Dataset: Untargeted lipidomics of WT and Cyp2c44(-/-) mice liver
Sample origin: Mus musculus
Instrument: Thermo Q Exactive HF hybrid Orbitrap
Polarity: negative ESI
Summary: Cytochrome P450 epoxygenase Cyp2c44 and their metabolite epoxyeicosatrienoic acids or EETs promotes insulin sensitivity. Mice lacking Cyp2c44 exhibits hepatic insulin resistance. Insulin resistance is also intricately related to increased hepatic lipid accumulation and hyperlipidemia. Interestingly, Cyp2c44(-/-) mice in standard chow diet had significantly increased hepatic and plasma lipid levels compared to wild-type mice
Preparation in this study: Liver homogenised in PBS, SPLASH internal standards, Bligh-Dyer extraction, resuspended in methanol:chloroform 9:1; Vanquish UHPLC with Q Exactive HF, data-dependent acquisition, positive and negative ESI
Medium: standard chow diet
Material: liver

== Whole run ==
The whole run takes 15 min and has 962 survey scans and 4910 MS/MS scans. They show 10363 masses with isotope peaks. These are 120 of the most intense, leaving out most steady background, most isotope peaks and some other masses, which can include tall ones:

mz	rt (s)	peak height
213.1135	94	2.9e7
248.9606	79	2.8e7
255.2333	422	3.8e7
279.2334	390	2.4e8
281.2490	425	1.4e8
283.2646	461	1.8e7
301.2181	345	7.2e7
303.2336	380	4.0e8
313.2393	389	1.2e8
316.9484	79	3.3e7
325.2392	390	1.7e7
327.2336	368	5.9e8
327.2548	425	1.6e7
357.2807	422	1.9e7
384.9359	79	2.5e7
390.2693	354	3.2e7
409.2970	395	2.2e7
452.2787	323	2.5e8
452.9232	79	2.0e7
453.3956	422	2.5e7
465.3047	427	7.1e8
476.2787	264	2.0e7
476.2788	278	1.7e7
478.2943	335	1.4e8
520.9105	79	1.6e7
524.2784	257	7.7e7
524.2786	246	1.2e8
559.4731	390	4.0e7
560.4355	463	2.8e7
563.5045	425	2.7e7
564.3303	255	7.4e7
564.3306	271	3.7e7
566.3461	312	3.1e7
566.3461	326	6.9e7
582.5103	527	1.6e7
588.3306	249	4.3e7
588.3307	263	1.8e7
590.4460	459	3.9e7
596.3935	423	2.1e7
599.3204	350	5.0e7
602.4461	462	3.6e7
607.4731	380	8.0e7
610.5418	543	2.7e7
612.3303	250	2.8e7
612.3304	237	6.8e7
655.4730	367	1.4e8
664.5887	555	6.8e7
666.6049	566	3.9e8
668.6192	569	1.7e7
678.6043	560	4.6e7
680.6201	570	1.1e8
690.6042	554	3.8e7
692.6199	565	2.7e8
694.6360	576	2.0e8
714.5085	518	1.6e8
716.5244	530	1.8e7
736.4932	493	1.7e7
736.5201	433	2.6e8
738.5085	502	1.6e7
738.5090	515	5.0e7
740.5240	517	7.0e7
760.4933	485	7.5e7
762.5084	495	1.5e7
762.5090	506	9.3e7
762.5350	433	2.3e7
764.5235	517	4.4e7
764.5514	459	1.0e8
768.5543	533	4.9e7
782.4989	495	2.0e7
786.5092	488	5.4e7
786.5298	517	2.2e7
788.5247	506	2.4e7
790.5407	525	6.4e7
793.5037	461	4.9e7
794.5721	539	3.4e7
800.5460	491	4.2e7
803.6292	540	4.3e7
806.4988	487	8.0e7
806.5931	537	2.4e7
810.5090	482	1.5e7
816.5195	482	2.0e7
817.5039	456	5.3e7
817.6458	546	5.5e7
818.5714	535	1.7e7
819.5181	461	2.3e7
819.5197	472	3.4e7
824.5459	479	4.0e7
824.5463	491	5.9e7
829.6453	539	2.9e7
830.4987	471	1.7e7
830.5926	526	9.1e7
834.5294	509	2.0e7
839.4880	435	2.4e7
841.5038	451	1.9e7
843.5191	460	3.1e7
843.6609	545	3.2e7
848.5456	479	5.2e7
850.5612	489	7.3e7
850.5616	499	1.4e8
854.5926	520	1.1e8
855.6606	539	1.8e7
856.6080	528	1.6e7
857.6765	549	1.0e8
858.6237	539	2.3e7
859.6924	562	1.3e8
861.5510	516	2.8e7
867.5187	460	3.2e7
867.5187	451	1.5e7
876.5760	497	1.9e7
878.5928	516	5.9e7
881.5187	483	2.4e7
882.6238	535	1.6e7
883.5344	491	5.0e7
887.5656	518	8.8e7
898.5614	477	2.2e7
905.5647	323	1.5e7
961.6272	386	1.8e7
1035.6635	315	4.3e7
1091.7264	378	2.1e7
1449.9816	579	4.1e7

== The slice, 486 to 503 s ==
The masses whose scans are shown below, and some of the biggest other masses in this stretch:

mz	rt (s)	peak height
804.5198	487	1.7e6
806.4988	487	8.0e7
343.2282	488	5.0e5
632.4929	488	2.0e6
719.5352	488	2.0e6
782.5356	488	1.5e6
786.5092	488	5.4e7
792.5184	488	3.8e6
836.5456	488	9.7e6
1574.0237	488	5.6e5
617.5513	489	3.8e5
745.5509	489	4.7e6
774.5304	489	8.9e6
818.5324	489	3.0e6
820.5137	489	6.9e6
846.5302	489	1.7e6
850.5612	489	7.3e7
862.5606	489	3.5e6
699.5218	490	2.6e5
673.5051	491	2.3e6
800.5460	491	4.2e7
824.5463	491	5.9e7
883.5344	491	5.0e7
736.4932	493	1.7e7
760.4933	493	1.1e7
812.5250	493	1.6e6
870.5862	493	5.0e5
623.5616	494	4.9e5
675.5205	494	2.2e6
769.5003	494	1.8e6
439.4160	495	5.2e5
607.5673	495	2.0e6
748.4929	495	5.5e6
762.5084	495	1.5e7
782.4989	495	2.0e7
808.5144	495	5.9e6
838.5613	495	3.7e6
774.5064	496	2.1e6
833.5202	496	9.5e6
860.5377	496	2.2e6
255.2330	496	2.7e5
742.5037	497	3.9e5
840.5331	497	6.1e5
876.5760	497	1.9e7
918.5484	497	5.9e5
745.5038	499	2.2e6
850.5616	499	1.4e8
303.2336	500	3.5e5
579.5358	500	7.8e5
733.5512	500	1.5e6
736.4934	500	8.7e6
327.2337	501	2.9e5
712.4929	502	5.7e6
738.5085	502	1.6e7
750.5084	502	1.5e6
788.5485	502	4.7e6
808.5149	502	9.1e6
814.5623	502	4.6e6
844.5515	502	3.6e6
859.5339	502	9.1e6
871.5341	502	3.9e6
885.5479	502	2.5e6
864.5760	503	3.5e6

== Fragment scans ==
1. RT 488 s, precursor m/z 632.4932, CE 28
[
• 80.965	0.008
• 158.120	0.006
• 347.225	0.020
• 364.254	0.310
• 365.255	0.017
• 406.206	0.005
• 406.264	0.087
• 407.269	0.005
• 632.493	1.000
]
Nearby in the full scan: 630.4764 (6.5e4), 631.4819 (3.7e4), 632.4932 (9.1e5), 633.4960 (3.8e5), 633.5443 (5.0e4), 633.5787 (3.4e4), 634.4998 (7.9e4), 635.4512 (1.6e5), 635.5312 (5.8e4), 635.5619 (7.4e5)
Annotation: Likely formula C35H71NO6S ([M-H]-, ion C35H70NO6S-). Confidence 0.83. Likely class: Fatty Acyls.
Candidates for C35H71NO6S [M-H]-, with the chance of each: CC(C)CCCCCCCCCCCCC(O)C(CS(=O)(=O)O)NC(=O)CC(O)CCCCCCCCCCCC(C)C (in silico), p=0.19 | not listed, p=0.81
Peak formulas, by exact mass: 632.493 precursor | 406.264 C20H40NO5S- | 364.254 C18H38NO4S- | 347.225 C18H35O4S-

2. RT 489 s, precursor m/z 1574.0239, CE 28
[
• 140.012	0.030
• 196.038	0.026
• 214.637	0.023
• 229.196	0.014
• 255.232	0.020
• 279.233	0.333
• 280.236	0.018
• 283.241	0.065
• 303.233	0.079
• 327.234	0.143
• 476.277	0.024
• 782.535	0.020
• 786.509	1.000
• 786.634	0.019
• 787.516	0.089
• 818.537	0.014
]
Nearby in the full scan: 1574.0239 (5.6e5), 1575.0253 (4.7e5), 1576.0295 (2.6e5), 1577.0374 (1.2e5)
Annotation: The ion is C90H147N2O16P2-. Another ion of the same compound would help confirm this. Much of the strong signal is not assigned to this ion.

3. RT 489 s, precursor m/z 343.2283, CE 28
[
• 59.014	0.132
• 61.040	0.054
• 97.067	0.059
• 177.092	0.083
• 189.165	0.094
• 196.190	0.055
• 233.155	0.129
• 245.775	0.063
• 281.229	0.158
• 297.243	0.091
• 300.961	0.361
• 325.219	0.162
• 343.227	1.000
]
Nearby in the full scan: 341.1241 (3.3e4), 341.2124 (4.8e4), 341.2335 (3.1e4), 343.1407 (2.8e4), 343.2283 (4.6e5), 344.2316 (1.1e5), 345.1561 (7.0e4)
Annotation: Likely formula C22H32O3 ([M-H]-, ion C22H31O3-). Confidence 0.86.
Peak formulas, by exact mass: 343.227 precursor | 325.219 C22H29O2- (loss of H2O) | 281.229 C21H29- (loss of CH2O3) | 233.155 C15H21O2- (loss of C7H10O) | 189.165 C14H21- (loss of C8H10O3) | 177.092 C11H13O2- (loss of C11H18O) | 97.067 C6H9O- | 59.014 C2H3O2-

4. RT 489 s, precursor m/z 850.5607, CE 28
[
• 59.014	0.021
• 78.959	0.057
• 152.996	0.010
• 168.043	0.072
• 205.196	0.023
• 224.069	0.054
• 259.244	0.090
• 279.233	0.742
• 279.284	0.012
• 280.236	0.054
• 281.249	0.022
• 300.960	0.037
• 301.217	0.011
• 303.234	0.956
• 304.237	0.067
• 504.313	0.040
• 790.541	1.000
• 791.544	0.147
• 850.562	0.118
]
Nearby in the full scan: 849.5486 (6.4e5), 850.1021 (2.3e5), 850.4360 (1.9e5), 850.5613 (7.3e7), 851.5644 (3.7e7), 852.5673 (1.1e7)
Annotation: [M+HCOO]- of PC 18:2_20:4, C46H80NO8P (rule-based lipid annotation).
Peak formulas, by exact mass: 850.562 precursor | 790.541 C45H77NO8P- (loss of C2H4O2) | 303.234 C20H31O2- | 279.233 C18H31O2- | 259.244 C19H31- | 224.069 C7H15NO5P- | 168.043 C4H11NO4P- | 78.959 O3P-

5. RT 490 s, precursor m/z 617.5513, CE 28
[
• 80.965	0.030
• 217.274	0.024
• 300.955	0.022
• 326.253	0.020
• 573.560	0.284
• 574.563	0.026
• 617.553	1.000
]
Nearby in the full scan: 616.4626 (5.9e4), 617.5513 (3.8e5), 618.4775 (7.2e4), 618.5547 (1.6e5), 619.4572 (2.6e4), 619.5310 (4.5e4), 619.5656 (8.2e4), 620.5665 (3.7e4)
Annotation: Tentative composition C40H73O4-. This scan alone may not settle the call. Confidence 0.84.
Candidates for C40H74O4 [M-H]-, with the chance of each: 2-[(Z)-hexadec-7-enyl]-3-[(Z)-icos-11-enyl]butanedioic acid, CCCCCCCCC=CCCCCCCCCCCC(C(=O)O)C(CCCCCCC=CCCCCCCCC)C(=O)O, p=0.20 | not listed, p=0.80
Peak formulas, by exact mass: 617.553 precursor | 573.560 C39H73O2- (loss of CO2)

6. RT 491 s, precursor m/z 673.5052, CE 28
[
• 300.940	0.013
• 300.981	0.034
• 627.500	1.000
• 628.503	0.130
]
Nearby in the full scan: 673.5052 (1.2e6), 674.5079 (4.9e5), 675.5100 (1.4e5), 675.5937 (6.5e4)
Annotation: Tentative composition C41H69O7-. Confidence 0.83.
Peak formulas, by exact mass: 627.500 C40H67O5- (loss of CH2O2)

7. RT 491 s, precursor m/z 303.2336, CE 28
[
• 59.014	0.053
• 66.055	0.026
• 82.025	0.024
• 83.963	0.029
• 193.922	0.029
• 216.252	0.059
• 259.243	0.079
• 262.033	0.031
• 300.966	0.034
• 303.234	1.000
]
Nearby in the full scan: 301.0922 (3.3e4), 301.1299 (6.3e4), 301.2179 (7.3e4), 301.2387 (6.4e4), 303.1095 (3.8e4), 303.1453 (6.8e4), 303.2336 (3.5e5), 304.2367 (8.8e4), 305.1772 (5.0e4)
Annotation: Tentative composition C20H31O2-. Possibly formed in the source.

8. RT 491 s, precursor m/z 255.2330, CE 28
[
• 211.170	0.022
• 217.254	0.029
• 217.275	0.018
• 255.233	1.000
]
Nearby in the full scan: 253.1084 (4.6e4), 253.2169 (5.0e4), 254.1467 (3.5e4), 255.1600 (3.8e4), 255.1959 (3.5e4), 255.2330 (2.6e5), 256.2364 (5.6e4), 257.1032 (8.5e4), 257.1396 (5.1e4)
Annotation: Tentative composition C16H31O2-.

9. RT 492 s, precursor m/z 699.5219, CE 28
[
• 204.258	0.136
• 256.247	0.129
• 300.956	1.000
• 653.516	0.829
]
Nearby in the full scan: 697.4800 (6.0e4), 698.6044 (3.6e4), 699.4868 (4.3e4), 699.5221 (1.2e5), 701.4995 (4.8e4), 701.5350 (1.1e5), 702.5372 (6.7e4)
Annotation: Tentative composition C43H71O7-. Much of the strong signal is not assigned to this ion.

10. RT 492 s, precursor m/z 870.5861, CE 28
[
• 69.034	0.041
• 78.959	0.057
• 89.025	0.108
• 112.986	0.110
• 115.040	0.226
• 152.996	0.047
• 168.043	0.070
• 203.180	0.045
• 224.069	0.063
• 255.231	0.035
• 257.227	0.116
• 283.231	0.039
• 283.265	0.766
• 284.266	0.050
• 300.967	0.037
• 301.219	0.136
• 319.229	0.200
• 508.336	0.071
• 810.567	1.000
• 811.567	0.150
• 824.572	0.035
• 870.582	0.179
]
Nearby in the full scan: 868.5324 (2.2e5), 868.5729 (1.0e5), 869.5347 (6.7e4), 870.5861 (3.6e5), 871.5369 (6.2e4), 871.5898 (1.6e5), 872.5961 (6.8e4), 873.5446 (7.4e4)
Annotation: Likely formula C46H84NO9P ([M+HCOO]-, ion C47H85NO11P-). Confidence 0.94.
Peak formulas, by exact mass: 870.582 precursor | 810.567 C45H81NO9P- (loss of C2H4O2) | 319.229 C20H31O3- | 283.265 C18H35O2- | 257.227 C19H29- | 224.069 C7H15NO5P- | 168.043 C4H11NO4P- | 152.996 C3H6O5P- | 115.040 C5H7O3- | 89.025 C3H5O3- | 78.959 O3P- | 69.034 C4H5O-

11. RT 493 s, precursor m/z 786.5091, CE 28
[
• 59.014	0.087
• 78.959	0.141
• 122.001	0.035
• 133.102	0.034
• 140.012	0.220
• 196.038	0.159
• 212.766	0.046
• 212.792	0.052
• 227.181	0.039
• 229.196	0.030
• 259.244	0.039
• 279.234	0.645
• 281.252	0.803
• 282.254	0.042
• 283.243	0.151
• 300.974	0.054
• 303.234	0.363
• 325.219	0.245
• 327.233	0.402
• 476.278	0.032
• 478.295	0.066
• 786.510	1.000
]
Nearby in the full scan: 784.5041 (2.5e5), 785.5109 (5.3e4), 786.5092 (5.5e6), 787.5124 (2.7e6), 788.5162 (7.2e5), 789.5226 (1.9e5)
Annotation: Likely formula C43H76NO8P ([M+Na-2H]-, ion C43H74NNaO8P-). Another ion of the same compound would help confirm this. Confidence 0.74.
Peak formulas, by exact mass: 786.510 precursor | 327.233 C22H31O2- | 325.219 C22H29O2- | 303.234 C20H31O2- | 283.243 C21H31- | 279.234 C18H31O2- | 259.244 C19H31- | 227.181 C17H23- | 133.102 C10H13- | 122.001 C2H5NO3P- | 78.959 O3P- | 59.014 C2H3O2-

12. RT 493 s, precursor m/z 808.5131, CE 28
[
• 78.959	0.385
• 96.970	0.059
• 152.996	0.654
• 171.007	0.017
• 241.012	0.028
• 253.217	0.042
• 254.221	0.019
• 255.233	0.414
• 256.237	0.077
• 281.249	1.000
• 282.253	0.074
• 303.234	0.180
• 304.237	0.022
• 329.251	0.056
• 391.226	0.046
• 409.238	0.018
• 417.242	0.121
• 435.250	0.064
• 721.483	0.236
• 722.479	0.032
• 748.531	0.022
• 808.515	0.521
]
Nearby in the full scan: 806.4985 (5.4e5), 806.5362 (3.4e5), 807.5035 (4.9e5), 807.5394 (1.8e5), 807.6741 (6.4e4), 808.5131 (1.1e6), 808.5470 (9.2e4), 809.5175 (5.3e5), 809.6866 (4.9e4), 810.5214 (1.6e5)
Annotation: The fragments point to phosphatidylserine: PS 18:1_20:4, C44H76NO10P, [M-H]-.
Peak formulas, by exact mass: 808.515 precursor | 721.483 C41H70O8P- (loss of C3H5NO2) | 417.242 C21H38O6P- | 391.226 C19H36O6P- | 303.234 C20H31O2- | 281.249 C18H33O2- | 255.233 C16H31O2- | 253.217 C16H29O2- | 152.996 C3H6O5P- | 96.970 H2O4P- | 78.959 O3P-

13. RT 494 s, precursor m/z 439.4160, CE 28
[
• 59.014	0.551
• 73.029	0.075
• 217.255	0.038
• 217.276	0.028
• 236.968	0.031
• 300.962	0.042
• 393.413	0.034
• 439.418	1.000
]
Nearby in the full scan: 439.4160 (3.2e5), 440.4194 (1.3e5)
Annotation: Tentative composition C28H55O3-. Confidence 0.81.
Peak formulas, by exact mass: 439.418 precursor | 73.029 C3H5O2- | 59.014 C2H3O2-

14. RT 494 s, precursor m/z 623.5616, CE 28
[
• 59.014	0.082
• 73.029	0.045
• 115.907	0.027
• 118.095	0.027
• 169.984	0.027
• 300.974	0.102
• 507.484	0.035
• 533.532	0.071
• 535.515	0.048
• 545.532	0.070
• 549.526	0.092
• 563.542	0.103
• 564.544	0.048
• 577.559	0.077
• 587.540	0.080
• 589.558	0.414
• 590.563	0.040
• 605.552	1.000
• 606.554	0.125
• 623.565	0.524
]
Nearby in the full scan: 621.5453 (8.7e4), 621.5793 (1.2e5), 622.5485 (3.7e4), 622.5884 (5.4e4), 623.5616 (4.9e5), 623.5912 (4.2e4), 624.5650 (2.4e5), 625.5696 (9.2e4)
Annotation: Tentative composition C39H75O5-. This scan alone may not settle the call. Confidence 0.69.
Peak formulas, by exact mass: 623.565 precursor | 605.552 C39H73O4- (loss of H2O) | 587.540 C39H71O3- (loss of 2 H2O) | 577.559 C38H73O3- (loss of CH2O2) | 563.542 C37H71O3- (loss of C2H4O2) | 549.526 C36H69O3- (loss of C3H6O2) | 545.532 C37H69O2- (loss of C2H6O3) | 533.532 C36H69O2- (loss of C3H6O3) | 73.029 C3H5O2- | 59.014 C2H3O2-

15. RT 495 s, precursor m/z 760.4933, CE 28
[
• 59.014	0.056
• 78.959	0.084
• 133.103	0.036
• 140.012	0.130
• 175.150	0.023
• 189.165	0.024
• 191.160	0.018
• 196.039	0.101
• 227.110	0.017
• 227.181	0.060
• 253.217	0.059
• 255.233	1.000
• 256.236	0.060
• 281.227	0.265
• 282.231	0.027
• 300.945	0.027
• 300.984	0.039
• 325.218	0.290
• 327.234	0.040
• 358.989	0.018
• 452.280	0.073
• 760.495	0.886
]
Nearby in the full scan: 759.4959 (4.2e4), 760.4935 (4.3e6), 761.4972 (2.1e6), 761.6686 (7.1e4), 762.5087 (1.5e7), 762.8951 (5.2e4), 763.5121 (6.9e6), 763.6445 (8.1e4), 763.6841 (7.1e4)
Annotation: Likely formula C43H72NO8P ([M-H]-, ion C43H71NO8P-). Confidence 0.96. Likely class: Glycerophospholipids.
Peak formulas, by exact mass: 760.495 precursor | 327.234 C22H31O2- | 325.218 C22H29O2- | 281.227 C21H29- | 255.233 C16H31O2- | 253.217 C16H29O2- | 227.181 C17H23- | 196.039 C5H11NO5P- | 140.012 C2H7NO4P- | 78.959 O3P- | 59.014 C2H3O2-

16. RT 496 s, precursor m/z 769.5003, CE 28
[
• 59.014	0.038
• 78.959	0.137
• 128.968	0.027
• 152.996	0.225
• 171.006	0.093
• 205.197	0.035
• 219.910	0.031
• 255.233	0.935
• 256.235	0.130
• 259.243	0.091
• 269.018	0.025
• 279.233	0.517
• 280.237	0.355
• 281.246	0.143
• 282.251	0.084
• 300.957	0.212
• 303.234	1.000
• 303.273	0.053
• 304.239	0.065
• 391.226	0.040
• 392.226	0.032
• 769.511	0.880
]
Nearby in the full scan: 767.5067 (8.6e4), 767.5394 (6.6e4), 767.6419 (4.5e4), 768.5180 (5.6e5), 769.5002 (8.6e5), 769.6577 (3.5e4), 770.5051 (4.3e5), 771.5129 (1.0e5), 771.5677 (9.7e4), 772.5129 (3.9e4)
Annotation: [M-H]- of PG 36:4, C42H75O10P (rule-based lipid annotation).
Peak formulas, by exact mass: 769.511 precursor | 391.226 C19H36O6P- | 303.234 C20H31O2- | 279.233 C18H31O2- | 259.243 C19H31- | 255.233 C16H31O2- | 171.006 C3H8O6P- | 152.996 C3H6O5P- | 78.959 O3P-

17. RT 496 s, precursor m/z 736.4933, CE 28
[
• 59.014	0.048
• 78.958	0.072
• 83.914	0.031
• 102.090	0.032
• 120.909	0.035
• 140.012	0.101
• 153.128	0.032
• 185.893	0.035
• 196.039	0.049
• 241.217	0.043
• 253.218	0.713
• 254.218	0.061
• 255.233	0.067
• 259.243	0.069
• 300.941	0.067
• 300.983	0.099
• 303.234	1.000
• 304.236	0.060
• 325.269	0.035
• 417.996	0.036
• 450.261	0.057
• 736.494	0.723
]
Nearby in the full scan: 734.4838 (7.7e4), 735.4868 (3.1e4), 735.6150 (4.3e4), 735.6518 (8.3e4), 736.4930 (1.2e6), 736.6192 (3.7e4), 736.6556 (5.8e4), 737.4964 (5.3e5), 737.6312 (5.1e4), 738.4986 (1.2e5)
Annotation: PE 16:1_20:4, C41H72NO8P, [M-H]-; phosphatidylethanolamine by its class-specific fragments.
Peak formulas, by exact mass: 736.494 precursor | 303.234 C20H31O2- | 259.243 C19H31- | 255.233 C16H31O2- | 253.218 C16H29O2- | 241.217 C15H29O2- | 196.039 C5H11NO5P- | 140.012 C2H7NO4P- | 78.958 O3P- | 59.014 C2H3O2-

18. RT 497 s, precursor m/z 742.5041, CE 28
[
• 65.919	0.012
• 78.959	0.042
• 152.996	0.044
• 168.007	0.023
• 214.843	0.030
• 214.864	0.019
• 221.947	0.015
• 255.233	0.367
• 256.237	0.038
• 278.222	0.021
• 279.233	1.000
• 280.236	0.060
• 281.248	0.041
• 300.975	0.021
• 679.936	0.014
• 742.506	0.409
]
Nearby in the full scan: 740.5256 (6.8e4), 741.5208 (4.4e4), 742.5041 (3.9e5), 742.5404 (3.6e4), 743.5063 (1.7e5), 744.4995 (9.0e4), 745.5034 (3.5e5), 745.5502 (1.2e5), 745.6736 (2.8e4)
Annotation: Likely formula C40H74NO9P ([M-H]-, ion C40H73NO9P-). Confidence 0.80.
Candidates for C40H74NO9P [M-H]-, with the chance of each: CCCCCC=CCC=CCCCCCCCC(=O)OC(COC(=O)CCCCCCCCCCCCCCC)COP(=O)(O)OCCNC=O (in silico), p=0.16 | not listed, p=0.84
Peak formulas, by exact mass: 742.506 precursor | 281.248 C18H33O2- | 279.233 C18H31O2- | 255.233 C16H31O2- | 152.996 C3H6O5P- | 78.959 O3P-

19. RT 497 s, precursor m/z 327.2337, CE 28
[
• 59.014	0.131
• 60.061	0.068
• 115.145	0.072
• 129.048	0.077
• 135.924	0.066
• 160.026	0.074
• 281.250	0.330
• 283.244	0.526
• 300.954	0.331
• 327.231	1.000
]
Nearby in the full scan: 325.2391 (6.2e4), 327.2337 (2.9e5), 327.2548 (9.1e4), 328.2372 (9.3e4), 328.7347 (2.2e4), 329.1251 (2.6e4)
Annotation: Precursor loses CO2 to 283.244. By mass alone: 59.014 C2H3O2-.

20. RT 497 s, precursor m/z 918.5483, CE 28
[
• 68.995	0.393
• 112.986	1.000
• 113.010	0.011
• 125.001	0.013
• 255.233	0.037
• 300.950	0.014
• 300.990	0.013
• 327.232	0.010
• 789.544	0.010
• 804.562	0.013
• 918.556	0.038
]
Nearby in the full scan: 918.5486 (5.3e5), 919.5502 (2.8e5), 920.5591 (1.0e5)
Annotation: Tentative composition C48H82NNaO12P-. Another ion of the same compound would help confirm this. Confidence 0.76.
Peak formulas, by exact mass: 918.556 precursor | 112.986 C2H2NaO4- | 68.995 CH2NaO2-

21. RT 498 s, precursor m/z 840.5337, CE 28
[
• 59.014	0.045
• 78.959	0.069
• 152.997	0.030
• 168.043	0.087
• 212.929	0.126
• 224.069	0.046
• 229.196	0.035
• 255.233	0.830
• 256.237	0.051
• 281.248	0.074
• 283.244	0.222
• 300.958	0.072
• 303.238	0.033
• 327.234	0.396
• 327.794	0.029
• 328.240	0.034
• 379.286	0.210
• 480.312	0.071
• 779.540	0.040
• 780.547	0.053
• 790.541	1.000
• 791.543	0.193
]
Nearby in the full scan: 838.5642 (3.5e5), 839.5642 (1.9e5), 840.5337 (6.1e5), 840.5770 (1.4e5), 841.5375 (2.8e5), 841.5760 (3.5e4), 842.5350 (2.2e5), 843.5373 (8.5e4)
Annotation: Tentative composition C46H80ClNO8P-. Confidence 0.65.
Peak formulas, by exact mass: 379.286 C23H39O4- | 327.234 C22H31O2- | 283.244 C21H31- | 281.248 C18H33O2- | 255.233 C16H31O2- | 224.069 C7H15NO5P- | 59.014 C2H3O2-

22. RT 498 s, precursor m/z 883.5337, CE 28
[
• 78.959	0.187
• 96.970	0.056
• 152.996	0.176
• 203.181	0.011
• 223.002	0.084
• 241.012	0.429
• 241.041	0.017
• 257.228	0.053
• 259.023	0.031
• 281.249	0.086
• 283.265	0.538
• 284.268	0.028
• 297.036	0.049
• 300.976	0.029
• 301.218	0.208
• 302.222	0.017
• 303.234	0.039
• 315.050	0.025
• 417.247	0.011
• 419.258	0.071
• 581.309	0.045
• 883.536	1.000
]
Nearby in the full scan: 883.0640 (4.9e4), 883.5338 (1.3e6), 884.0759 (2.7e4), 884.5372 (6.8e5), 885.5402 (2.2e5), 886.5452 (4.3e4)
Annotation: PI 18:0_20:5, C47H81O13P, [M-H]-; phosphatidylinositol by its class-specific fragments. Double-bond positions are not determined.
Peak formulas, by exact mass: 883.536 precursor | 581.309 C27H50O11P- | 315.050 C9H16O10P- | 303.234 C20H31O2- | 301.218 C20H29O2- | 300.976 C10H6O9P- | 283.265 C18H35O2- | 281.249 C18H33O2- | 259.023 C6H12O9P- | 257.228 C19H29- | 241.012 C6H10O8P- | 223.002 C6H8O7P- | 152.996 C3H6O5P- | 96.970 H2O4P- | 78.959 O3P-

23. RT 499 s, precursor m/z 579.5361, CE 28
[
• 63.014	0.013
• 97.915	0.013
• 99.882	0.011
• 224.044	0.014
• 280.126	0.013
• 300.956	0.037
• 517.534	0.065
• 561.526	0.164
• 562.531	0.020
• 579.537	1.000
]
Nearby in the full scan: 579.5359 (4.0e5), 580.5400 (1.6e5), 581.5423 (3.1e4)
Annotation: The ion is C37H71O4-. This scan alone may not settle the call. Confidence 0.91.
Peak formulas, by exact mass: 579.537 precursor | 561.526 C37H69O3- (loss of H2O)

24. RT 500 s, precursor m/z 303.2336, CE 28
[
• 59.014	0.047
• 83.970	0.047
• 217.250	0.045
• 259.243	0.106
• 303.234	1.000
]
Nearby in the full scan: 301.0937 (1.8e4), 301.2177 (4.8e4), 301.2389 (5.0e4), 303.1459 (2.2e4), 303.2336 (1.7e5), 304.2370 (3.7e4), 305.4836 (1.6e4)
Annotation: The ion is C20H31O2-. Possibly formed in the source. Confidence 0.99.
Peak formulas, by exact mass: 303.234 precursor | 259.243 C19H31- (loss of CO2) | 59.014 C2H3O2-

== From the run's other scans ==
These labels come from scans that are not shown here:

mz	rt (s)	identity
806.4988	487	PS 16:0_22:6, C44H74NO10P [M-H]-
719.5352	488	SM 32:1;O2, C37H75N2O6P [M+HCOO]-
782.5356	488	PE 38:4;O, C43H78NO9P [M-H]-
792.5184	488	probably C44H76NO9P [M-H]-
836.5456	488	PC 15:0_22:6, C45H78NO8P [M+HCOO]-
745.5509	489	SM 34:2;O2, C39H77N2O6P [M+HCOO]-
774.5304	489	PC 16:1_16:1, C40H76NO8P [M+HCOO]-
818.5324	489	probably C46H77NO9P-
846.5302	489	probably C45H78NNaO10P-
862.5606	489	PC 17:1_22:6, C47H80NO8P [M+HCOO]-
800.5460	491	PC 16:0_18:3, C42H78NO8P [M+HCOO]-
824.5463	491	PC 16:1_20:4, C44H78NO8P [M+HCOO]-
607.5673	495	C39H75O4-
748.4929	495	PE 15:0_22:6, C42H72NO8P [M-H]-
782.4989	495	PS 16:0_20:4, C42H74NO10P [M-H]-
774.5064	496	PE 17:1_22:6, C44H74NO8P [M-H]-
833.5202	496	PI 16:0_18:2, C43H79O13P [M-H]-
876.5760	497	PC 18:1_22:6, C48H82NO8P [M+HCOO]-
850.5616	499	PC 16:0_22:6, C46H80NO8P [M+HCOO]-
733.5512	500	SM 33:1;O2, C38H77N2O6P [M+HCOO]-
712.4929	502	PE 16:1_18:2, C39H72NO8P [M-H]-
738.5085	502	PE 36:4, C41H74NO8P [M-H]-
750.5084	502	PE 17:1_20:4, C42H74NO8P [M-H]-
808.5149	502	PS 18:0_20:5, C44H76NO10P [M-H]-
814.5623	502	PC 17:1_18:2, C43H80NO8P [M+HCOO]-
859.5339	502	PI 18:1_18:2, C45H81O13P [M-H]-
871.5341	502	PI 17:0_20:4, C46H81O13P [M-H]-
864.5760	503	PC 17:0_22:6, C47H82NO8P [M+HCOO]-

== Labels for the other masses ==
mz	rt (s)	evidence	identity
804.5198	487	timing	probably [M+Na-2H]- of the molecule that gives 782.5356 (PE 38:4;O)
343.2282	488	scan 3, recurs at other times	probably C22H32O3 [M-H]- (perhaps background, or a peak's tail)
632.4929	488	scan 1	probably C35H71NO6S [M-H]-
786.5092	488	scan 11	probably C43H76NO8P [M+Na-2H]-
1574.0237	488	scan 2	probably C90H147N2O16P2- (the spectrum may be mixed)
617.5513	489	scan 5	tentatively C40H73O4-
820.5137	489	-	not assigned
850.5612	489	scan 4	PC 18:2_20:4, C46H80NO8P [M+HCOO]-
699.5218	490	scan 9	tentatively C43H71O7- (the spectrum may be mixed)
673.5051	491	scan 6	tentatively C41H69O7-
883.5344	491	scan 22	PI 18:0_20:5, C47H81O13P [M-H]-
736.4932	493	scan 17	PE 16:1_20:4, C41H72NO8P [M-H]-
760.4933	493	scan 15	probably C43H72NO8P [M-H]-
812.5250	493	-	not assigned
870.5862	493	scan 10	probably C46H84NO9P [M+HCOO]-
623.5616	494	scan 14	tentatively C39H75O5-
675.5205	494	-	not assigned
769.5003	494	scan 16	PG 36:4 or its isomer BMP, C42H75O10P [M-H]-
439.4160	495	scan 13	tentatively C28H55O3-
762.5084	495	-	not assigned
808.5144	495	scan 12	PS 18:1_20:4, C44H76NO10P [M-H]-
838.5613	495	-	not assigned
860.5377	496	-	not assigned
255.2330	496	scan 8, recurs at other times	tentatively C16H31O2- (perhaps background, or a peak's tail)
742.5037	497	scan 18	probably C40H74NO9P [M-H]-
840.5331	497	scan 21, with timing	probably [M+Cl]- of the molecule that gives 850.5616 (PC 16:0_22:6)
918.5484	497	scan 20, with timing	probably [M+HCOO+HCOONa]- of the molecule that gives 850.5616 (PC 16:0_22:6)
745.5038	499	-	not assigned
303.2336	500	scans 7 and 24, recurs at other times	tentatively C20H31O2- (perhaps background, or a peak's tail)
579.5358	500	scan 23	probably C37H71O4-
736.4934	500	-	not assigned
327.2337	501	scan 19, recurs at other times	not assigned (perhaps background, or a peak's tail)
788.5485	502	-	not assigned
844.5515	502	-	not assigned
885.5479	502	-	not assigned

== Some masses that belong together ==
- At 488 s, 2 masses probably come from one molecule, PE 38:4;O (C43H78NO9P): 782.5356 [M-H]- and 804.5198 [M+Na-2H]-.
- At 499 s, 3 masses probably come from one molecule, PC 16:0_22:6 (C46H80NO8P): 850.5616 [M+HCOO]-, 840.5331 [M+Cl]- and 918.5484 [M+HCOO+HCOONa]-.